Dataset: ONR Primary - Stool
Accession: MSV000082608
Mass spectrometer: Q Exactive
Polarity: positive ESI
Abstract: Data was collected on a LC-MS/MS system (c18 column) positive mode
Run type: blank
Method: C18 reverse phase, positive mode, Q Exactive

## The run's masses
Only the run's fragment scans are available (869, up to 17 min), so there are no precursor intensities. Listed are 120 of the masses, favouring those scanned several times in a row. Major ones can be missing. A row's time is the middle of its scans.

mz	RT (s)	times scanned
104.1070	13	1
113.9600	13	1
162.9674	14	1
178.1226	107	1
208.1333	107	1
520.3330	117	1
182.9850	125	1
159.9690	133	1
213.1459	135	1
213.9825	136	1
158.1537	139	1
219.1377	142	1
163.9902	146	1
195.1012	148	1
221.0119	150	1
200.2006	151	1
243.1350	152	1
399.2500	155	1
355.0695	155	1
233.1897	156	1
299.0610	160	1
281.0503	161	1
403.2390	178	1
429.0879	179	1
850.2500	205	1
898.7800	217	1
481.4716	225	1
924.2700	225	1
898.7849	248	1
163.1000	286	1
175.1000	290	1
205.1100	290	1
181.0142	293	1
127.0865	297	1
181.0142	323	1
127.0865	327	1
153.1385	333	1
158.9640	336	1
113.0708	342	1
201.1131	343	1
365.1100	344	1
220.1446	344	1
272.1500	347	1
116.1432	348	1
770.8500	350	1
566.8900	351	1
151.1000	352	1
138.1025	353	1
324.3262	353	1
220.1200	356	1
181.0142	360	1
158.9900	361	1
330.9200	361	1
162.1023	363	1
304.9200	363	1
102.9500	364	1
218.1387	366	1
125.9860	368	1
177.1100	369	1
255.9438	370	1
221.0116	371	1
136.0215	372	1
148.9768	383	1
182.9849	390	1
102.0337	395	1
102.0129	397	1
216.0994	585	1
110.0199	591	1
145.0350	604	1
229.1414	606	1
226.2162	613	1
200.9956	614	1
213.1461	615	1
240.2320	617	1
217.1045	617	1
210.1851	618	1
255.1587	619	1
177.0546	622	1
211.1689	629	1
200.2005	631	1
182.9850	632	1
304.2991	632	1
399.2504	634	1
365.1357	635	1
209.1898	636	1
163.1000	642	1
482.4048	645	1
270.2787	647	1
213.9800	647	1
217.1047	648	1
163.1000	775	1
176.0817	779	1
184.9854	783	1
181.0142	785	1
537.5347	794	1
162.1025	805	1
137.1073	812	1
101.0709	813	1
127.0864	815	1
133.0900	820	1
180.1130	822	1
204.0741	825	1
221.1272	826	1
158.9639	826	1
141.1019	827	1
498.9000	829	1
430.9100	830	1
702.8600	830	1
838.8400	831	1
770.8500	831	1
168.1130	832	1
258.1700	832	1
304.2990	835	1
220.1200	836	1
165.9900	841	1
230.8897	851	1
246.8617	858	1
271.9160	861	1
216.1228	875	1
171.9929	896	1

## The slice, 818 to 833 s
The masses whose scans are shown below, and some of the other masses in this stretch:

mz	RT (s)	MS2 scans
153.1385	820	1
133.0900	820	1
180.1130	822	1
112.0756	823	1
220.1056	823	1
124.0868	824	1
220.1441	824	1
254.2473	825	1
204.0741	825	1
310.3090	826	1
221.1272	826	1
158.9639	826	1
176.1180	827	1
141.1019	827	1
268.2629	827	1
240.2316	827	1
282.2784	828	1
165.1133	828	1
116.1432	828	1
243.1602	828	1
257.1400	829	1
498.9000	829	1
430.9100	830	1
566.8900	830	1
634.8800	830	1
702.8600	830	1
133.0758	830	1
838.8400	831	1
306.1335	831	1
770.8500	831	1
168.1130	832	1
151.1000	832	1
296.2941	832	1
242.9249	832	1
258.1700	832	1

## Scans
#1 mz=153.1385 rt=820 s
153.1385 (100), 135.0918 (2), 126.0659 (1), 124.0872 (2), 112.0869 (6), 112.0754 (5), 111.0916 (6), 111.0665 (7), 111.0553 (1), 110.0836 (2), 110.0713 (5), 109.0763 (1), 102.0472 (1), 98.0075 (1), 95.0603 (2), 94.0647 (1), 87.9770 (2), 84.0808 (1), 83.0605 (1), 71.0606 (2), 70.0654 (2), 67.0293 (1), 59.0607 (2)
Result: Ion formula C9H17N2+; adduct and structure open. This scan alone may not settle the call.

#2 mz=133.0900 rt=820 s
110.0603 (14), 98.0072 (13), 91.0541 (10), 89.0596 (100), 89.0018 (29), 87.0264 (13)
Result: By mass alone: 91.0541 C7H7+.

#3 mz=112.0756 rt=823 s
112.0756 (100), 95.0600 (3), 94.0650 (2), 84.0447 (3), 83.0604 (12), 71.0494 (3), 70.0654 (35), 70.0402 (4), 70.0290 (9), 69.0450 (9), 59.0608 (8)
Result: C6H10NO+; most likely C6H9NO as [M+H]+. No structure assigned.
Assigned peaks:
- 70.0290 = C3H4NO+
- 70.0654 = C4H8N+
- 71.0494 = C4H7O+
- 84.0447 = C4H6NO+
- 94.0650 = C6H8N+
- 112.0756 = C6H10NO+ (precursor)

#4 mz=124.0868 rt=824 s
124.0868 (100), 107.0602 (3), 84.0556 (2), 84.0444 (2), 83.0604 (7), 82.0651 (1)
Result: Ion formula C6H10N3+; adduct and structure open.
Assigned peaks:
- 82.0651 = C5H8N+
- 83.0604 = C4H7N2+
- 84.0556 = C3H6N3+
- 107.0602 = C6H7N2+
- 124.0868 = C6H10N3+ (precursor)

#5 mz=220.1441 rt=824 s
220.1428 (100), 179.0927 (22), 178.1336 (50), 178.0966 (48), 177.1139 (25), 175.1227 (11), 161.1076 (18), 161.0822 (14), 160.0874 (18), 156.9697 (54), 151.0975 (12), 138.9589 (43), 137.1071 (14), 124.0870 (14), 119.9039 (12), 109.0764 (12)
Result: Ion formula probably C12H18N3O+. This ion alone may not settle the call.
Assigned peaks:
- 109.0764 = C6H9N2+
- 124.0870 = C6H10N3+
- 137.1071 = C8H13N2+
- 160.0874 = C9H10N3+
- 161.1076 = C10H13N2+
- 175.1227 = C11H15N2+
- 178.0966 = C9H12N3O+
- 178.1336 = C10H16N3+
- 220.1428 = C12H18N3O+ (precursor)

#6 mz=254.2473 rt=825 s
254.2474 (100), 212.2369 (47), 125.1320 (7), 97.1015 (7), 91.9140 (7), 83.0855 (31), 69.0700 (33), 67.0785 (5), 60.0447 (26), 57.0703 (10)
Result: C16H32NO+; most likely C16H31NO as [M+H]+. No structure assigned.
Assigned peaks:
- 57.0703 = C4H9+
- 60.0447 = C2H6NO+
- 69.0700 = C5H9+
- 83.0855 = C6H11+
- 97.1015 = C7H13+
- 125.1320 = C9H17+
- 212.2369 = C14H30N+
- 254.2474 = C16H32NO+ (precursor)

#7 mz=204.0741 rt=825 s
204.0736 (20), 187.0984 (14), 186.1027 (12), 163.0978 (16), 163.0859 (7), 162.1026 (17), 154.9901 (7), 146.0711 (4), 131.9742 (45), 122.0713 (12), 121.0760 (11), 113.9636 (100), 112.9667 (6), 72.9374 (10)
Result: Ion formula probably C8H11N3NaO2+. This ion alone may not settle the call. Some main peaks are unassigned, so the spectrum may be mixed.

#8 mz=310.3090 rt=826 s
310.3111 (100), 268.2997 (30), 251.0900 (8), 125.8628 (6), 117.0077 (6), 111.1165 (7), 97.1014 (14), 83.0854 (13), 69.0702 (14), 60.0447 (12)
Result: Ion formula C20H40NO+; adduct and structure open.
Assigned peaks:
- 60.0447 = C2H6NO+
- 69.0702 = C5H9+
- 83.0854 = C6H11+
- 97.1014 = C7H13+
- 111.1165 = C8H15+
- 268.2997 = C18H38N+
- 310.3111 = C20H40NO+ (precursor)

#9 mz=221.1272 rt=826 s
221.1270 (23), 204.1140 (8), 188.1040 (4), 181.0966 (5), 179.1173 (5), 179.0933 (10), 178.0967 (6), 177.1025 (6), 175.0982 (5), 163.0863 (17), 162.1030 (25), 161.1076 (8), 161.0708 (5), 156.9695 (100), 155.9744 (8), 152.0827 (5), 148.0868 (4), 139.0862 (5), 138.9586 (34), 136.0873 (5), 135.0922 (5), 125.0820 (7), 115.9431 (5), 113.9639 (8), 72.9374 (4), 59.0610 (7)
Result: By mass alone: 161.1076 C10H13N2+, 135.0922 C8H11N2+, 59.0610 C2H7N2+.

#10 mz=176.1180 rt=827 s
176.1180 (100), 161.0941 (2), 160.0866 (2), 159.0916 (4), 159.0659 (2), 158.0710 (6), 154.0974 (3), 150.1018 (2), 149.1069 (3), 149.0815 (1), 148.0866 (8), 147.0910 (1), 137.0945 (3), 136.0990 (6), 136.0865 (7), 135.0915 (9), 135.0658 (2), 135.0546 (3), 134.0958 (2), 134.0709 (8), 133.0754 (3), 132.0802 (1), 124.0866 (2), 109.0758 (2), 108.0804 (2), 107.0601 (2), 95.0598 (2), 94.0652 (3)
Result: Ion formula C10H14N3+; adduct and structure open.
Assigned peaks:
- 94.0652 = C6H8N+
- 95.0598 = C5H7N2+
- 107.0601 = C6H7N2+
- 108.0804 = C7H10N+
- 109.0758 = C6H9N2+
- 124.0866 = C6H10N3+
- 132.0802 = C9H10N+
- 133.0754 = C8H9N2+
- 134.0709 = C7H8N3+
- 134.0958 = C9H12N+
- 135.0915 = C8H11N2+
- 136.0865 = C7H10N3+
- 136.0990 = C8H12N2+•
- 137.0945 = C7H11N3+•
- 147.0910 = C9H11N2+
- 148.0866 = C8H10N3+
- 149.1069 = C9H13N2+
- 150.1018 = C8H12N3+
- 159.0916 = C10H11N2+
- 160.0866 = C9H10N3+
- 161.0941 = C9H11N3+•
- 176.1180 = C10H14N3+ (precursor)

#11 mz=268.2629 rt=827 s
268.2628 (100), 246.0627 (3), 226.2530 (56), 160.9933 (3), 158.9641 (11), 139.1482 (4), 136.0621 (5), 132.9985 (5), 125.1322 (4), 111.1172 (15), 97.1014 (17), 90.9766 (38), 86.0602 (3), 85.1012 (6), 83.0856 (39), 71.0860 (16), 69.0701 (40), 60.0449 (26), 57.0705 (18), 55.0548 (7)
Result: Ion formula probably C17H34NO+.
Assigned peaks:
- 55.0548 = C4H7+
- 57.0705 = C4H9+
- 60.0449 = C2H6NO+
- 69.0701 = C5H9+
- 71.0860 = C5H11+
- 83.0856 = C6H11+
- 85.1012 = C6H13+
- 86.0602 = C4H8NO+
- 97.1014 = C7H13+
- 111.1172 = C8H15+
- 125.1322 = C9H17+
- 139.1482 = C10H19+
- 226.2530 = C15H32N+
- 268.2628 = C17H34NO+ (precursor)

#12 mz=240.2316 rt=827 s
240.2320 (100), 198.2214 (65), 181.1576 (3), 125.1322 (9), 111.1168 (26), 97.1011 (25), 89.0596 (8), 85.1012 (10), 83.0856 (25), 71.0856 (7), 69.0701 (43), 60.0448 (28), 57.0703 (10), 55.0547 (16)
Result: Ion formula C15H30NO+; adduct and structure open.
Assigned peaks:
- 55.0547 = C4H7+
- 57.0703 = C4H9+
- 60.0448 = C2H6NO+
- 69.0701 = C5H9+
- 71.0856 = C5H11+
- 83.0856 = C6H11+
- 85.1012 = C6H13+
- 97.1011 = C7H13+
- 111.1168 = C8H15+
- 125.1322 = C9H17+
- 198.2214 = C13H28N+
- 240.2320 = C15H30NO+ (precursor)

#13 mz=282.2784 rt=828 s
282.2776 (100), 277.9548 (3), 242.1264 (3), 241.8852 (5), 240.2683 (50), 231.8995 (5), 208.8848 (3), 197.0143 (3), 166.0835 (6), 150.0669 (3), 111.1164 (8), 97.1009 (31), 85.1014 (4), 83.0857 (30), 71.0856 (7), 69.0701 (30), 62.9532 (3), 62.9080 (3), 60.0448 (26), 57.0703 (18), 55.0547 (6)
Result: Ion formula C18H36NO+; adduct and structure open.
Structure candidates, most likely first:
- N-[(E)-hexadec-2-enyl]acetamide, CCCCCCCCCCCCCC=CCNC(C)=O as [M+H]+: 26%
- N-[(2S,3R)-3-hydroxyhexadecan-2-yl]acetamide, CCCCCCCCCCCCCC(O)C(C)NC(C)=O as [M+H-H2O]+: 8%
- something else: 66%
Assigned peaks:
- 55.0547 = C4H7+
- 57.0703 = C4H9+
- 60.0448 = C2H6NO+
- 69.0701 = C5H9+
- 71.0856 = C5H11+
- 83.0857 = C6H11+
- 85.1014 = C6H13+
- 97.1009 = C7H13+
- 111.1164 = C8H15+
- 240.2683 = C16H34N+
- 282.2776 = C18H36NO+ (precursor)

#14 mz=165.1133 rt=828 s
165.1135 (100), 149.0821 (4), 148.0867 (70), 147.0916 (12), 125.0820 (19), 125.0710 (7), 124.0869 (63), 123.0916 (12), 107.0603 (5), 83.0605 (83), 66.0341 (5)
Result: Ion formula C8H13N4+; adduct and structure open.
Assigned peaks:
- 66.0341 = C4H4N+
- 83.0605 = C4H7N2+
- 107.0603 = C6H7N2+
- 123.0916 = C7H11N2+
- 124.0869 = C6H10N3+
- 125.0820 = C5H9N4+
- 148.0867 = C8H10N3+
- 149.0821 = C7H9N4+
- 165.1135 = C8H13N4+ (precursor)

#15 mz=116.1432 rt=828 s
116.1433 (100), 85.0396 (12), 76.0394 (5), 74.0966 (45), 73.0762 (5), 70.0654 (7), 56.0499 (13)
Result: C7H18N+; most likely C7H17N as [M+H]+. No structure assigned. Class: Organonitrogen compounds.
Assigned peaks:
- 74.0966 = C4H12N+
- 116.1433 = C7H18N+ (precursor)

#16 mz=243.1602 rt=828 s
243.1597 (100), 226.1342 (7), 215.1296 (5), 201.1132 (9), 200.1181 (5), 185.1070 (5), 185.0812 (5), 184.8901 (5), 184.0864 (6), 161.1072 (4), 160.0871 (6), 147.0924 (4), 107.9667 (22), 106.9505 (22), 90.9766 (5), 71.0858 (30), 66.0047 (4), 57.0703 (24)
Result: Ion formula probably C14H19N4+.
Assigned peaks:
- 57.0703 = C4H9+
- 71.0858 = C5H11+
- 147.0924 = C9H11N2+
- 160.0871 = C9H10N3+
- 161.1072 = C10H13N2+
- 184.0864 = C11H10N3+
- 185.0812 = C10H9N4+
- 185.1070 = C12H13N2+
- 200.1181 = C12H14N3+
- 201.1132 = C11H13N4+
- 215.1296 = C12H15N4+
- 226.1342 = C14H16N3+
- 243.1597 = C14H19N4+ (precursor)

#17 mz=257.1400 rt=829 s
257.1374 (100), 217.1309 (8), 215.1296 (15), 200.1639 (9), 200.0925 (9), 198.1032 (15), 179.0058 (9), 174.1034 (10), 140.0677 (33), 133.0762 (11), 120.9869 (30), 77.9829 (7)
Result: Losses from the precursor: C2H2O to 215.1296. By mass alone: 133.0762 C8H9N2+.

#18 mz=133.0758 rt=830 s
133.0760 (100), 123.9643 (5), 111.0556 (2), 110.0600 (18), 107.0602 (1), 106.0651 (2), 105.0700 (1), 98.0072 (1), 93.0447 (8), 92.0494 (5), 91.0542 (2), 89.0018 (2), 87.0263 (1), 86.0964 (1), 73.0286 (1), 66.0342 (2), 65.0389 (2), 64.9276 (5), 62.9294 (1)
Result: Ion formula C8H9N2+; adduct and structure open. This ion alone may not settle the call.

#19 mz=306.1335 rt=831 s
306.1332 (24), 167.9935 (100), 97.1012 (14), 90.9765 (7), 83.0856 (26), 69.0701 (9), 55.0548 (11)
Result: Ion formula probably C17H24NS2+.
Assigned peaks:
- 55.0548 = C4H7+
- 69.0701 = C5H9+
- 83.0856 = C6H11+
- 97.1012 = C7H13+
- 167.9935 = C7H6NS2+
- 306.1332 = C17H24NS2+ (precursor)

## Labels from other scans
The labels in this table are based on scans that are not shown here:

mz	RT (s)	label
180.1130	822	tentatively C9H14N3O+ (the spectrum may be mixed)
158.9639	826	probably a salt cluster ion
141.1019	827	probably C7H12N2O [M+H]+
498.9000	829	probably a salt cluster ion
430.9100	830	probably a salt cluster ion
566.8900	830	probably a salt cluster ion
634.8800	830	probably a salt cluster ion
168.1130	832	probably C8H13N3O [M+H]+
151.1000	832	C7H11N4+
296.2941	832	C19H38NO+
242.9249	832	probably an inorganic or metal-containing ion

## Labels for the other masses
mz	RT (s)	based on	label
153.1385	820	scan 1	probably C9H17N2+
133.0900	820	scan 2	no label
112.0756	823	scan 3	probably C6H9NO [M+H]+
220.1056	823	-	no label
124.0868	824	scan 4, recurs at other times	C6H10N3+ (perhaps background, or a peak's tail)
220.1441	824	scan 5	tentatively C12H18N3O+
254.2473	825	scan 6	probably C16H31NO [M+H]+
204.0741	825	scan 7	tentatively C8H11N3NaO2+ (the spectrum may be mixed)
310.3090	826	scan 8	C20H40NO+
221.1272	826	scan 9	no label
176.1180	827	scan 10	C10H14N3+
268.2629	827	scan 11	tentatively C17H34NO+
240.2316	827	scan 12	C15H30NO+
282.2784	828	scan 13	C18H36NO+
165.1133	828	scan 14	C8H13N4+
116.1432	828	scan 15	probably C7H17N [M+H]+
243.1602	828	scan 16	tentatively C14H19N4+
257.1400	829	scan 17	no label
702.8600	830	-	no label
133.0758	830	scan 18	probably C8H9N2+
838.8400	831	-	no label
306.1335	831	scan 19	tentatively C17H24NS2+
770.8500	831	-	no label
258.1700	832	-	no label